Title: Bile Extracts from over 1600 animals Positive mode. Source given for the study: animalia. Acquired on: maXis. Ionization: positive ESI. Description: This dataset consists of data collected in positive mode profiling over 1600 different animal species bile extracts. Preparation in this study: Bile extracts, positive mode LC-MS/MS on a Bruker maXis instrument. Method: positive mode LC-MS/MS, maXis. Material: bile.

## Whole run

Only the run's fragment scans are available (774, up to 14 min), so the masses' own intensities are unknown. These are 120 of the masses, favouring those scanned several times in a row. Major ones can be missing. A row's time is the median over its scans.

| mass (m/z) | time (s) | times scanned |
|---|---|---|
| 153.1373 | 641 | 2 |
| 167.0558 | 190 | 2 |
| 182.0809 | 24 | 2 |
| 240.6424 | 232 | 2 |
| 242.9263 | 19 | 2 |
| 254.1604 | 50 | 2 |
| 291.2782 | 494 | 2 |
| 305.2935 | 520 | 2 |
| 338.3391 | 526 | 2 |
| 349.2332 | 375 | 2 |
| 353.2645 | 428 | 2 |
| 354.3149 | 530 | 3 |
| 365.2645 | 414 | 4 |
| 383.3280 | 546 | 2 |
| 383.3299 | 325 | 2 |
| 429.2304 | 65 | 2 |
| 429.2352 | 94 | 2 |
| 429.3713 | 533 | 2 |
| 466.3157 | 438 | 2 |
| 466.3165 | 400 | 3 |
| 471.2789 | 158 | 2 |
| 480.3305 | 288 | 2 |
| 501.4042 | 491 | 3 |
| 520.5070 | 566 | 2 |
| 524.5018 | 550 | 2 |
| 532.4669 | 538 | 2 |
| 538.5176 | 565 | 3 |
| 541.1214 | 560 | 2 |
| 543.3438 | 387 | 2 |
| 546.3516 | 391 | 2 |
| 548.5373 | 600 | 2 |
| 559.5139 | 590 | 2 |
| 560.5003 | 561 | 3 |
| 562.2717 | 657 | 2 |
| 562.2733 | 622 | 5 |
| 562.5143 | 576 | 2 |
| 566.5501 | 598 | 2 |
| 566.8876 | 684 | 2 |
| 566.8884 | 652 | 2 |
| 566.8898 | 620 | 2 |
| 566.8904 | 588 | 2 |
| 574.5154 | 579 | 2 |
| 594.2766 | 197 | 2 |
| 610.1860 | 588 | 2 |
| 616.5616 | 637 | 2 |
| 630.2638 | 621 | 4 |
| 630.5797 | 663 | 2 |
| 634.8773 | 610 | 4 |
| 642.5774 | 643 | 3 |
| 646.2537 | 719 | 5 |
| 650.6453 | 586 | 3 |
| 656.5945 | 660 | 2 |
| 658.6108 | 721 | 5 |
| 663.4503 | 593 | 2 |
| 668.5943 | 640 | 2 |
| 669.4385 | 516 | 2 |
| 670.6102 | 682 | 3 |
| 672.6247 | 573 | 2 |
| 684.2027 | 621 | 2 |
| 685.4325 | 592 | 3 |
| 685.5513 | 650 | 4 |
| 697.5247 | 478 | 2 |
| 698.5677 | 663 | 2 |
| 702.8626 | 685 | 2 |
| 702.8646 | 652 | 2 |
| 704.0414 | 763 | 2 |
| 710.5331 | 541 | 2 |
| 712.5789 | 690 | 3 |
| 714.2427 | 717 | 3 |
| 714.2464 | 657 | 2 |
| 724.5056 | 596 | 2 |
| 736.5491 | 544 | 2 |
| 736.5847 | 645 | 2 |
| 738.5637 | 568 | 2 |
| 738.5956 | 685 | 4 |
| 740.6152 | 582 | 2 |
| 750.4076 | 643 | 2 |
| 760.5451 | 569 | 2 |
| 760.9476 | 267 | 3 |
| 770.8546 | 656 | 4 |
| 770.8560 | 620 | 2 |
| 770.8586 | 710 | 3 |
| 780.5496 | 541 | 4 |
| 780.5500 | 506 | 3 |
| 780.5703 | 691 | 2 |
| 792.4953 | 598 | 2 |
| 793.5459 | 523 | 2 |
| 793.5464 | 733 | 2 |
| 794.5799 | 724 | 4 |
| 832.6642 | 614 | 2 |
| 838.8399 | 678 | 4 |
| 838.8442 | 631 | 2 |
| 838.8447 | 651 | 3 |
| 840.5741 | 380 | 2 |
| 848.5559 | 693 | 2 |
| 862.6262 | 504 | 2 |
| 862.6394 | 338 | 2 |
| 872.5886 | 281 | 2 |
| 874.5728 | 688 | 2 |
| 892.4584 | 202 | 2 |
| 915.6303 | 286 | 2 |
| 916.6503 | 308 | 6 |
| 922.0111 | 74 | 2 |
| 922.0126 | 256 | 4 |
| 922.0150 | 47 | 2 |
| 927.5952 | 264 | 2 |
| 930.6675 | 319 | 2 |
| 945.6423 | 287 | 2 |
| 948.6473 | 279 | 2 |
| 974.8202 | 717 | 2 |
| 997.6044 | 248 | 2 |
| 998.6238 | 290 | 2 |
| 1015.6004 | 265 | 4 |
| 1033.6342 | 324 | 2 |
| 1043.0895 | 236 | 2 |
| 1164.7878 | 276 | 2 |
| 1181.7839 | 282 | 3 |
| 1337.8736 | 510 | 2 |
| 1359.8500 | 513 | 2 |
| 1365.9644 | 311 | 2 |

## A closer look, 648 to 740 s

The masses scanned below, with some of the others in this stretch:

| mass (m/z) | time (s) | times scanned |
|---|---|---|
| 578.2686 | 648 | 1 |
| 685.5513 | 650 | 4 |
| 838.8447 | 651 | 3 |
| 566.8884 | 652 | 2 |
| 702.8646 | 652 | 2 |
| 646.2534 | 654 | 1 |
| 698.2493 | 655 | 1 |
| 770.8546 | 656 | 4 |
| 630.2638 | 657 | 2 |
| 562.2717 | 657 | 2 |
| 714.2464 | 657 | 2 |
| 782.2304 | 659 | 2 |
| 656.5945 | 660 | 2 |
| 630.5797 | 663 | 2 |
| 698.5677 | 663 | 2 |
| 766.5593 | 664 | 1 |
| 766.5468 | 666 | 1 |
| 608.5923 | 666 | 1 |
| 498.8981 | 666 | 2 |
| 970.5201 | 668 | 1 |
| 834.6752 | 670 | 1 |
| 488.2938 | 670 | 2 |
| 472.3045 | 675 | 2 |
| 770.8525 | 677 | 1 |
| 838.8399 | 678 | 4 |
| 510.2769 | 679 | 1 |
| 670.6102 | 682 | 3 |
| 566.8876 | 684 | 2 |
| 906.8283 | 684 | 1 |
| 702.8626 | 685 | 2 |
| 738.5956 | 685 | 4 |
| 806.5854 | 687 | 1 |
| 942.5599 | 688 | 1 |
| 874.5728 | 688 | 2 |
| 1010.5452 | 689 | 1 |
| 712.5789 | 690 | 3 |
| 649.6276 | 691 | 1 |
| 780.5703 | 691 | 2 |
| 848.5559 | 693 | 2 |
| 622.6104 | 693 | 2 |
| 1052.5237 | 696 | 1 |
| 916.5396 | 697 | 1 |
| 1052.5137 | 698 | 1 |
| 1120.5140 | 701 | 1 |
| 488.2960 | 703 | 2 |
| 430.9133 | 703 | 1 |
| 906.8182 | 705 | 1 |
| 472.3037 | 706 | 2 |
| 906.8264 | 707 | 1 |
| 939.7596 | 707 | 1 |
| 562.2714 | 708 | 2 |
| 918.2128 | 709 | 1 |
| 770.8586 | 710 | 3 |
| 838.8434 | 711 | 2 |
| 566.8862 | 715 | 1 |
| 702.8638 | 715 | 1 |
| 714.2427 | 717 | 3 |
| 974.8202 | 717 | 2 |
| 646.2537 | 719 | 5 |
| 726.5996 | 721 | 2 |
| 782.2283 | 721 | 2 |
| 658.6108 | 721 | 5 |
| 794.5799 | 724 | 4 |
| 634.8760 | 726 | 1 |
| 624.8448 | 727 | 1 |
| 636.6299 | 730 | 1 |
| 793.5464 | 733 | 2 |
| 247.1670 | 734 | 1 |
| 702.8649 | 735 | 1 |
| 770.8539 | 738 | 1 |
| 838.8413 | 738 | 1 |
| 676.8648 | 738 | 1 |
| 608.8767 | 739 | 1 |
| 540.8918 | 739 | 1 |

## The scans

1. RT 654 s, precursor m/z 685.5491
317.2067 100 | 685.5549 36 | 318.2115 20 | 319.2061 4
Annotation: C45H74NaO3+; most likely C45H74O3 as [M+Na]+. No structure assigned. Likely class: Steroids and steroid derivatives. A better scan would help confirm this.
Assigned peaks: 685.5549: C45H74NaO3+ (precursor); 317.2067: C18H30NaO3+

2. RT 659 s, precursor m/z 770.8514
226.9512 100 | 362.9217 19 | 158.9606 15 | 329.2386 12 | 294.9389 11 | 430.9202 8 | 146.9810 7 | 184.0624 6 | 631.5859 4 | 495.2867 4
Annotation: Likely salt cluster ion.

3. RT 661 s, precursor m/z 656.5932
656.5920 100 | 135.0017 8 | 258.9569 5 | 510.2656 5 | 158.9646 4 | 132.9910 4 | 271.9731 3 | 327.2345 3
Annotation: Tentative composition C41H79NNaO3+. This ion alone may not settle the call.

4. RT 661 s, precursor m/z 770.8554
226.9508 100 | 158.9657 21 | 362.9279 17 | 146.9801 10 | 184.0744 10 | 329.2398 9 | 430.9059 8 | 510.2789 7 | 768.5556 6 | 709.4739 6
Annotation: Likely salt cluster ion. A better scan would help confirm this.

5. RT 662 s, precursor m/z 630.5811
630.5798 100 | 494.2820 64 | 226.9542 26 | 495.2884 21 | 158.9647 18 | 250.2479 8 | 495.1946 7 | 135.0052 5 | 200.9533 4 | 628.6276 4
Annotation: Tentative composition C39H77NNaO3+. A better scan would help confirm this. Much of the strong signal is not assigned to this ion.

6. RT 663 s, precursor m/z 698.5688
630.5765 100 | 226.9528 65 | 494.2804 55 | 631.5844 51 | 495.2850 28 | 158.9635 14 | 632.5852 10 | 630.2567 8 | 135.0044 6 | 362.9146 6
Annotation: Likely inorganic or metal-containing ion.

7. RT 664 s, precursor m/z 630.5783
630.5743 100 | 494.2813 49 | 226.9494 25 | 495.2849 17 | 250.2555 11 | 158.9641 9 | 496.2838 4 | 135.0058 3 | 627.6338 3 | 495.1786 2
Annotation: Tentative composition C39H77NNaO3+. A better scan would help confirm this. Much of the strong signal is not assigned to this ion.

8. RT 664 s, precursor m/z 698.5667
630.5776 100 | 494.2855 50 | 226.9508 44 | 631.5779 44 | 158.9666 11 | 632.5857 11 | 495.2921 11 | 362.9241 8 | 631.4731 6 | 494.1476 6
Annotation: Likely inorganic or metal-containing ion. A better scan would help confirm this.

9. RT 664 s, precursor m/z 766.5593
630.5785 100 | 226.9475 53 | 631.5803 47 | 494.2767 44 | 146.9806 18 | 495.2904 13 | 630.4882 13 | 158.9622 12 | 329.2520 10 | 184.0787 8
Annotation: Tentative composition C40H81NO10P+.

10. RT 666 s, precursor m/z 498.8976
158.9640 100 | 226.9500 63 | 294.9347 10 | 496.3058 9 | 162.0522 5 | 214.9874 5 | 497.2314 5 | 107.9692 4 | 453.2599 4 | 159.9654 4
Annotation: Likely salt cluster ion.

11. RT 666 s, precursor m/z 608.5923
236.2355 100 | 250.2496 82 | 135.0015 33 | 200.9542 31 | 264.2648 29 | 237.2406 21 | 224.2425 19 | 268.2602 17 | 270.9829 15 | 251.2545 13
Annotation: Probably Cer 39:1;O2, C39H77NO3, as [M+H]+. Much of the strong signal is not assigned to this ion.

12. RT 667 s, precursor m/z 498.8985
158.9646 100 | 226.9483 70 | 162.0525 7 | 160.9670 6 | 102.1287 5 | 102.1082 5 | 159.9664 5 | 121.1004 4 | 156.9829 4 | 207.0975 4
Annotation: Likely salt cluster ion.

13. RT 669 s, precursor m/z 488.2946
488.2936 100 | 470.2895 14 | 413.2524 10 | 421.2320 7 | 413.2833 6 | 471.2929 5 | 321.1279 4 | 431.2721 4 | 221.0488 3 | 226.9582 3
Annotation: Tentatively glycocholic acid, CC(CCC(=O)NCC(=O)O)C1CCC2C3C(O)CC4CC(O)CCC4(C)C3CC(O)C12C or a related isomer (C26H43NO6, [M+Na]+). Likely class: Steroids and steroid derivatives. A better scan would help confirm this.
Assigned peaks: 488.2936: C26H43NNaO6+ (precursor); 470.2895: C26H41NNaO5+; 321.1279: C15H22NaO6+
Structure candidates for C26H43NO6 [M+Na]+, most likely first: glycocholic acid, CC(CCC(=O)NCC(=O)O)C1CCC2C3C(O)CC4CC(O)CCC4(C)C3CC(O)C12C (31%); CC(CCC(=O)NCC(=O)O)C1CCC2C3CC(O)C4CC(O)CCC4(C)C3CC(O)C12C (9%); CC(CCC(=O)NCC(=O)O)C1CCC2C3(O)CCC4CC(O)CCC4(C)C3CC(O)C12C (4%); something else (56%)

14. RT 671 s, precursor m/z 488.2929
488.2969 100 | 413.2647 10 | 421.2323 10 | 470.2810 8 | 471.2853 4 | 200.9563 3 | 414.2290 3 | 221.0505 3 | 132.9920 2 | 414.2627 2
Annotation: Composition C26H43NNaO6+; not identified further. A better scan would help confirm this.

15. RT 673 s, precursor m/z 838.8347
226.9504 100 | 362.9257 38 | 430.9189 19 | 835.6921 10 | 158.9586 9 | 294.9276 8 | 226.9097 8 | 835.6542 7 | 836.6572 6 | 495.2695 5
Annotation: Likely salt cluster ion. A better scan would help confirm this.

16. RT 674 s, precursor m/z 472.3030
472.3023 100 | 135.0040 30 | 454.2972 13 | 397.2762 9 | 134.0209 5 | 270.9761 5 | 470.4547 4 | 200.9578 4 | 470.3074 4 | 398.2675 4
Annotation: Tentatively glycodeoxycholic acid, CC(CCC(=O)NCC(=O)O)C1CCC2C3CCC4CC(O)CCC4(C)C3CC(O)C12C or a related isomer (C26H43NO5, [M+Na]+). A better scan would help confirm this.
Assigned peaks: 472.3023: C26H43NNaO5+ (precursor); 397.2762: C26H37O3+; 135.0040: C5H4NaO3+; 134.0209: C5H5NNaO2+
Structure candidates for C26H43NO5 [M+Na]+, most likely first: glycodeoxycholic acid, CC(CCC(=O)NCC(=O)O)C1CCC2C3CCC4CC(O)CCC4(C)C3CC(O)C12C (8%); Glycohyodeoxycholic acid, CC(CCC(=O)NCC(=O)O)C1CCC2C3CC(O)C4CC(O)CCC4(C)C3CCC12C (5%); CC(CCC(=O)NCC(=O)O)C1CCC2C3C(O)CC4CCCCC4(C)C3CC(O)C12C (in silico) (4%); something else (83%)

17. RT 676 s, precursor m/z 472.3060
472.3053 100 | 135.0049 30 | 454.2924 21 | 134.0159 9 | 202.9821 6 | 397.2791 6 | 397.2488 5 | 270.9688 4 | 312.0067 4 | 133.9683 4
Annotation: Tentatively glycodeoxycholic acid, CC(CCC(=O)NCC(=O)O)C1CCC2C3CCC4CC(O)CCC4(C)C3CC(O)C12C or a related isomer (C26H43NO5, [M+Na]+). A better scan would help confirm this.
Assigned peaks: 472.3053: C26H43NNaO5+ (precursor); 454.2924: C26H41NNaO4+; 135.0049: C5H4NaO3+
Structure candidates for C26H43NO5 [M+Na]+, most likely first: glycodeoxycholic acid, CC(CCC(=O)NCC(=O)O)C1CCC2C3CCC4CC(O)CCC4(C)C3CC(O)C12C (6%); Glycohyodeoxycholic acid, CC(CCC(=O)NCC(=O)O)C1CCC2C3CC(O)C4CC(O)CCC4(C)C3CCC12C (3%); CC(CCC(=O)NCC(=O)O)C1CCC2C3C(O)CC4CCCCC4(C)C3CC(O)C12C (in silico) (3%); something else (88%)

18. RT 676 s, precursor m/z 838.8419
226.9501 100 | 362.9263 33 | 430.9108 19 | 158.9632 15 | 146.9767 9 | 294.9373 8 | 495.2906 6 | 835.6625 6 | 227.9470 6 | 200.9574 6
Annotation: Likely salt cluster ion.

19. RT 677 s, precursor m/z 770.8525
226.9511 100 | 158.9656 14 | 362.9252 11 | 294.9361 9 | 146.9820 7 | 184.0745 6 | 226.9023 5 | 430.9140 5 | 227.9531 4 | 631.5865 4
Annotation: Likely salt cluster ion.

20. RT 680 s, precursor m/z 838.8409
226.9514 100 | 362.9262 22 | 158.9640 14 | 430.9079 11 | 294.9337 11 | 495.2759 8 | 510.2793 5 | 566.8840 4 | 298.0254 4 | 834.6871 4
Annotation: Likely salt cluster ion.

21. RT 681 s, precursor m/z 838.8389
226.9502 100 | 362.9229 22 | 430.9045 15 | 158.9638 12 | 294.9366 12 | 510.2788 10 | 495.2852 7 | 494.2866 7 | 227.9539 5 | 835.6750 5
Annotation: Likely salt cluster ion.

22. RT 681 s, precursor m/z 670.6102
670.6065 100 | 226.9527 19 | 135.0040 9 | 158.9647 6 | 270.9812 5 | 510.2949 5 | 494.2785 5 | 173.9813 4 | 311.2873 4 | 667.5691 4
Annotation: Tentative composition C44H80NO3+. A better scan would help confirm this.

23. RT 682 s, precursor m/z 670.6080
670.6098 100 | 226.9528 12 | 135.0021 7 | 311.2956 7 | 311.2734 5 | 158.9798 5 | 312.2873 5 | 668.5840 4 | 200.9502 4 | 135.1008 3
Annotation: Tentative composition C44H80NO3+. A better scan would help confirm this.

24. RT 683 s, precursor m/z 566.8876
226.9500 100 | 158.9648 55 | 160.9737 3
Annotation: Likely salt cluster ion.

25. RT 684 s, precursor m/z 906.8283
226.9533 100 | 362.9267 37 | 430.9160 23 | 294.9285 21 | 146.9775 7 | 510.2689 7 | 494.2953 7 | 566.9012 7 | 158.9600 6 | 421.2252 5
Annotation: Likely salt cluster ion. A better scan would help confirm this.

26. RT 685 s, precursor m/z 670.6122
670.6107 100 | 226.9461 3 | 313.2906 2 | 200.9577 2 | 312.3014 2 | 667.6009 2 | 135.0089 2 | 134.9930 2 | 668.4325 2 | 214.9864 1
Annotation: Tentative composition C44H80NO3+. A better scan would help confirm this.

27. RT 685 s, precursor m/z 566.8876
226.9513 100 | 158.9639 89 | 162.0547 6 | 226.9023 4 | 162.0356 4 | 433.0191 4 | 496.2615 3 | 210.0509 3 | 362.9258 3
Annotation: Likely salt cluster ion.

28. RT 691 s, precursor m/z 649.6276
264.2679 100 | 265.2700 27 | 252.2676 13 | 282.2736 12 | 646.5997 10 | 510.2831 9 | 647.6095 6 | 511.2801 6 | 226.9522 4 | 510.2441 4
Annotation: Tentatively the lipid Cer 42:2;O2 (C42H81NO3, [M+H]+). What was isolated is the M+1 isotope of that ion.

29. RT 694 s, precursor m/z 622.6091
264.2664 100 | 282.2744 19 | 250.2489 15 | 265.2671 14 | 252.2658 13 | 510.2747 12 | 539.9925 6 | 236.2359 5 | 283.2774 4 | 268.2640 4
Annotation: C40H80NO3+; most likely C40H79NO3 as [M+H]+. No structure assigned. Likely class: Sphingolipids. A better scan would help confirm this.
Assigned peaks: 264.2664: C18H34N+; 236.2359: C16H30N+

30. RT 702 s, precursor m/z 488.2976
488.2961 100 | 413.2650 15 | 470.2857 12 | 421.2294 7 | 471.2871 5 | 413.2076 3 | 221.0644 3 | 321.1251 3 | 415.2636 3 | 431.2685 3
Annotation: Tentative composition C26H43NNaO6+. Likely class: Steroids and steroid derivatives.
Assigned peaks: 488.2961: C26H43NNaO6+ (precursor); 470.2857: C26H41NNaO5+; 413.2650: C24H38NaO4+

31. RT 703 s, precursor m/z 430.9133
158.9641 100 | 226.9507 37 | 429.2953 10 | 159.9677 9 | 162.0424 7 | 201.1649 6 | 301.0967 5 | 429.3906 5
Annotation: Likely salt cluster ion.

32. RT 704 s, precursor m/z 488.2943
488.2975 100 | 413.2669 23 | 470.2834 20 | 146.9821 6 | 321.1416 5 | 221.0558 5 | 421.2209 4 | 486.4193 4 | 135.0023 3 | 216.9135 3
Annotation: Tentative composition C26H43NNaO6+. Likely class: Steroids and steroid derivatives.
Assigned peaks: 488.2975: C26H43NNaO6+ (precursor); 470.2834: C26H41NNaO5+; 413.2669: C24H38NaO4+

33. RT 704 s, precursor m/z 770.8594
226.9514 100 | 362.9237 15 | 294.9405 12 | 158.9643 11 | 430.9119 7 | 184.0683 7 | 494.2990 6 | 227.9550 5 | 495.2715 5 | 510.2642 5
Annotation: Probably not a sample metabolite as such: salt cluster ion, C11H7O18F6Na10+.

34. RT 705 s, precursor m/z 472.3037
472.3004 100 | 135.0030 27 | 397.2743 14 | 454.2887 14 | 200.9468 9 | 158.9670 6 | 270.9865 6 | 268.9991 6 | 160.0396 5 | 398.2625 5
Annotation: Composition C26H43NNaO5+; not identified further.

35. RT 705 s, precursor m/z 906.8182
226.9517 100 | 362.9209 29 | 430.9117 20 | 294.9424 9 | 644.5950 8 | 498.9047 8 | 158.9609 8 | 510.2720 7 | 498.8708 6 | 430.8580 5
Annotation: Probably not a sample metabolite as such: salt cluster ion, C13H13O26Na14+. A better scan would help confirm this.

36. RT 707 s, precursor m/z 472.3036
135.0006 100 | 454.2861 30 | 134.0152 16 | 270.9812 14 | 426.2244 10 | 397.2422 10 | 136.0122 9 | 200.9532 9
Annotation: Composition C26H43NNaO5+; not identified further. A better scan would help confirm this.

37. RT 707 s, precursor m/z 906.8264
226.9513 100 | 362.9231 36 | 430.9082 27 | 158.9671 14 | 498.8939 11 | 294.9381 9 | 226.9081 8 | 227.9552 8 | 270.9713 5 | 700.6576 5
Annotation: Likely salt cluster ion.

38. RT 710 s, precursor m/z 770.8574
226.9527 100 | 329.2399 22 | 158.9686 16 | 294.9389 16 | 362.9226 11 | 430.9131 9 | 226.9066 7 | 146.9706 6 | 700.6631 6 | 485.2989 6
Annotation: Probably not a sample metabolite as such: salt cluster ion, C11H7O18F6Na10+.

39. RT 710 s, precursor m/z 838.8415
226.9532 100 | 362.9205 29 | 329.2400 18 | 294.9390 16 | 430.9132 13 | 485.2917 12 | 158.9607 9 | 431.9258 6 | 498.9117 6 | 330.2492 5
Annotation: Likely salt cluster ion.

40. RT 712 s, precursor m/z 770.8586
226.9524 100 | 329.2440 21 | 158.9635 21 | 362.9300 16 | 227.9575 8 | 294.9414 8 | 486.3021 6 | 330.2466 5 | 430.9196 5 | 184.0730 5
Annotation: Probably not a sample metabolite as such: salt cluster ion, C11H7O18F6Na10+.

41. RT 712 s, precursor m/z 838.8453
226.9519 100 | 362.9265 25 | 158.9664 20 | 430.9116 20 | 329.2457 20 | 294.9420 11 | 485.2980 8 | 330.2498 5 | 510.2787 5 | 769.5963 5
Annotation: Probably not a sample metabolite as such: salt cluster ion, C12H8O20F6Na11+.

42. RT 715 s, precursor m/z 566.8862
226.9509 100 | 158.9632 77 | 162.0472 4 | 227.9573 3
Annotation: Likely salt cluster ion.

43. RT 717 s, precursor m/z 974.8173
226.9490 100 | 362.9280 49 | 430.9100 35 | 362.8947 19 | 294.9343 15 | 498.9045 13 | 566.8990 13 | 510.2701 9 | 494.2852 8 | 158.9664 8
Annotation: Tentative composition C63H108NO6+. Much of the strong signal is not assigned to this ion.

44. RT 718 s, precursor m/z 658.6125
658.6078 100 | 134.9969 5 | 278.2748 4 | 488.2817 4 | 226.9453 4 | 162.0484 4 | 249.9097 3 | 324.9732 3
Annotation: Tentative composition C43H80NO3+. A better scan would help confirm this.

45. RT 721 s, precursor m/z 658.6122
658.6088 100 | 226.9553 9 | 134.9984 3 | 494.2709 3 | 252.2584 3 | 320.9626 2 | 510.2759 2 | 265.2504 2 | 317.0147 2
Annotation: Composition C41H81NNaO3+; not identified further. This ion alone may not settle the call.

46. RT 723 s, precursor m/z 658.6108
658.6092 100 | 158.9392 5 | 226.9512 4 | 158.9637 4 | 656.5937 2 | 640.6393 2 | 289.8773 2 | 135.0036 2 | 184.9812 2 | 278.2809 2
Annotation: Composition C41H81NNaO3+; not identified further. This ion alone may not settle the call.

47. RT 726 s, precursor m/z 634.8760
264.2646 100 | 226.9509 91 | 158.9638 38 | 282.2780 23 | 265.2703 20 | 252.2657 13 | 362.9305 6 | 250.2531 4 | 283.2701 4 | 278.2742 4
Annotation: Likely salt cluster ion. A better scan would help confirm this.

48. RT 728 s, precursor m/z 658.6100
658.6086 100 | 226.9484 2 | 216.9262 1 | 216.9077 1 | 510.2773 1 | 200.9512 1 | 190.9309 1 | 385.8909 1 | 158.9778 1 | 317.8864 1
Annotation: Tentative composition C43H80NO3+. A better scan would help confirm this.

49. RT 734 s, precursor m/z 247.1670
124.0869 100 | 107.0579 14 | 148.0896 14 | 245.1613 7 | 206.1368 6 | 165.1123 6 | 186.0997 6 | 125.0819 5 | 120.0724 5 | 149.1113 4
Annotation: Tentative composition C12H19N6+. A better scan would help confirm this.
Assigned peaks: 165.1123: C8H13N4+; 125.0819: C5H9N4+; 124.0869: C6H10N3+

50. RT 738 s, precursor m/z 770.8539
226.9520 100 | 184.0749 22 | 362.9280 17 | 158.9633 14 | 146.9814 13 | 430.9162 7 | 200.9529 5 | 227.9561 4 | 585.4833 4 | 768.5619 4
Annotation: Likely salt cluster ion. A better scan would help confirm this.

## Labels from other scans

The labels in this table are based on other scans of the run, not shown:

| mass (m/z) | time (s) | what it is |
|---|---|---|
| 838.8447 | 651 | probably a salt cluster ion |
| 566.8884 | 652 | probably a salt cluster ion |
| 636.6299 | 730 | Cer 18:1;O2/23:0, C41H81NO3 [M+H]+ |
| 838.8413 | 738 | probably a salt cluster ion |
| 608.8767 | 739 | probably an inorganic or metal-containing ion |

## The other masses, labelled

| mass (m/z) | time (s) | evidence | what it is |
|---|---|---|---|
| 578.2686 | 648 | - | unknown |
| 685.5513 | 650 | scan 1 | probably C45H74O3 [M+Na]+ |
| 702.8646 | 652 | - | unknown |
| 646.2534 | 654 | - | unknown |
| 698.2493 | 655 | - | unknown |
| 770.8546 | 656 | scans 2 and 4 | probably a salt cluster ion |
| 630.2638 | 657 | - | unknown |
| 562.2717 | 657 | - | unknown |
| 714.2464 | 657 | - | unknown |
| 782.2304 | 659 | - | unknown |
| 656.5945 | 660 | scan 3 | tentatively C41H79NNaO3+ |
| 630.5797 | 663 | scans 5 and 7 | tentatively C39H77NNaO3+ (the spectrum may be mixed) |
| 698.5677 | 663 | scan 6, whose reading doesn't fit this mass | unknown |
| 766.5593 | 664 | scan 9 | tentatively C40H81NO10P+ |
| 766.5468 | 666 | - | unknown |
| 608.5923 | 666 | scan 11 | likely Cer 39:1;O2, C39H77NO3 [M+H]+ (the spectrum may be mixed) |
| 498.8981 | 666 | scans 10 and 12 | probably a salt cluster ion |
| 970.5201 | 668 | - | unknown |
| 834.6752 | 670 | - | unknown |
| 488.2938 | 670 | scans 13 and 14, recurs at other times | tentatively glycocholic acid or an isomer, C26H43NO6 [M+Na]+ (perhaps background, or a peak's tail) |
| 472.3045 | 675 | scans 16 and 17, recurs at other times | tentatively glycodeoxycholic acid or an isomer, C26H43NO5 [M+Na]+ (perhaps background, or a peak's tail) |
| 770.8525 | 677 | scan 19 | probably a salt cluster ion |
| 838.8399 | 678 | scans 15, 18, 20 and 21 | probably a salt cluster ion |
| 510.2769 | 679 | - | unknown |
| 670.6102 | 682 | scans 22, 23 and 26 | tentatively C44H80NO3+ |
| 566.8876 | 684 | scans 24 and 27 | probably a salt cluster ion |
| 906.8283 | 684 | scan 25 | probably a salt cluster ion |
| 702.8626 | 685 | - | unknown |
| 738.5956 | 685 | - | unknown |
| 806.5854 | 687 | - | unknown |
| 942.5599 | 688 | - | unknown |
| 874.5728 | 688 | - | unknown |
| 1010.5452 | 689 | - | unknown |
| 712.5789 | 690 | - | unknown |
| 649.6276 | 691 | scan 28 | perhaps an isotope peak of C42H82NO3+ |
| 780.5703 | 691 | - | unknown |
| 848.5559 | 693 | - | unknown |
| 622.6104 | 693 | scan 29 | probably C40H79NO3 [M+H]+ |
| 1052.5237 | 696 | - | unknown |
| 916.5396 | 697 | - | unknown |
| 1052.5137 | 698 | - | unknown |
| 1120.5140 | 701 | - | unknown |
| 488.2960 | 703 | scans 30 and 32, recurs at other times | tentatively C26H43NNaO6+ (perhaps background, or a peak's tail) |
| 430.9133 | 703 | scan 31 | probably a salt cluster ion |
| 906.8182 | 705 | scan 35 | probably a salt cluster ion |
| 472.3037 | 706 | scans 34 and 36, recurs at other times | probably C26H43NNaO5+ (perhaps background, or a peak's tail) |
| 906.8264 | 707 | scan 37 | probably a salt cluster ion |
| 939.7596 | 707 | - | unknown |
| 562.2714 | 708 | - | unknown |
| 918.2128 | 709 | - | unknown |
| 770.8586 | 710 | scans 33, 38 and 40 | probably a salt cluster ion |
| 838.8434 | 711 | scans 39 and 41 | probably a salt cluster ion |
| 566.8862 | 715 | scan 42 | probably a salt cluster ion |
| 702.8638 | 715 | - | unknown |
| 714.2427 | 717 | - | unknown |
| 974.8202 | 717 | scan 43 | tentatively C63H108NO6+ (the spectrum may be mixed) |
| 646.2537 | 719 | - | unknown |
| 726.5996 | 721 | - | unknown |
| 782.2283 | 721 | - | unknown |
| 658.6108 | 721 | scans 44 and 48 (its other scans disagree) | tentatively C43H80NO3+ |
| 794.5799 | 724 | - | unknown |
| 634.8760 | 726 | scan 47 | probably a salt cluster ion |
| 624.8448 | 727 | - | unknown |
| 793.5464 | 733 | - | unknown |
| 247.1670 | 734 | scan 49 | tentatively C12H19N6+ |
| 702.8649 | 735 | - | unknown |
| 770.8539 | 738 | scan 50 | probably a salt cluster ion |
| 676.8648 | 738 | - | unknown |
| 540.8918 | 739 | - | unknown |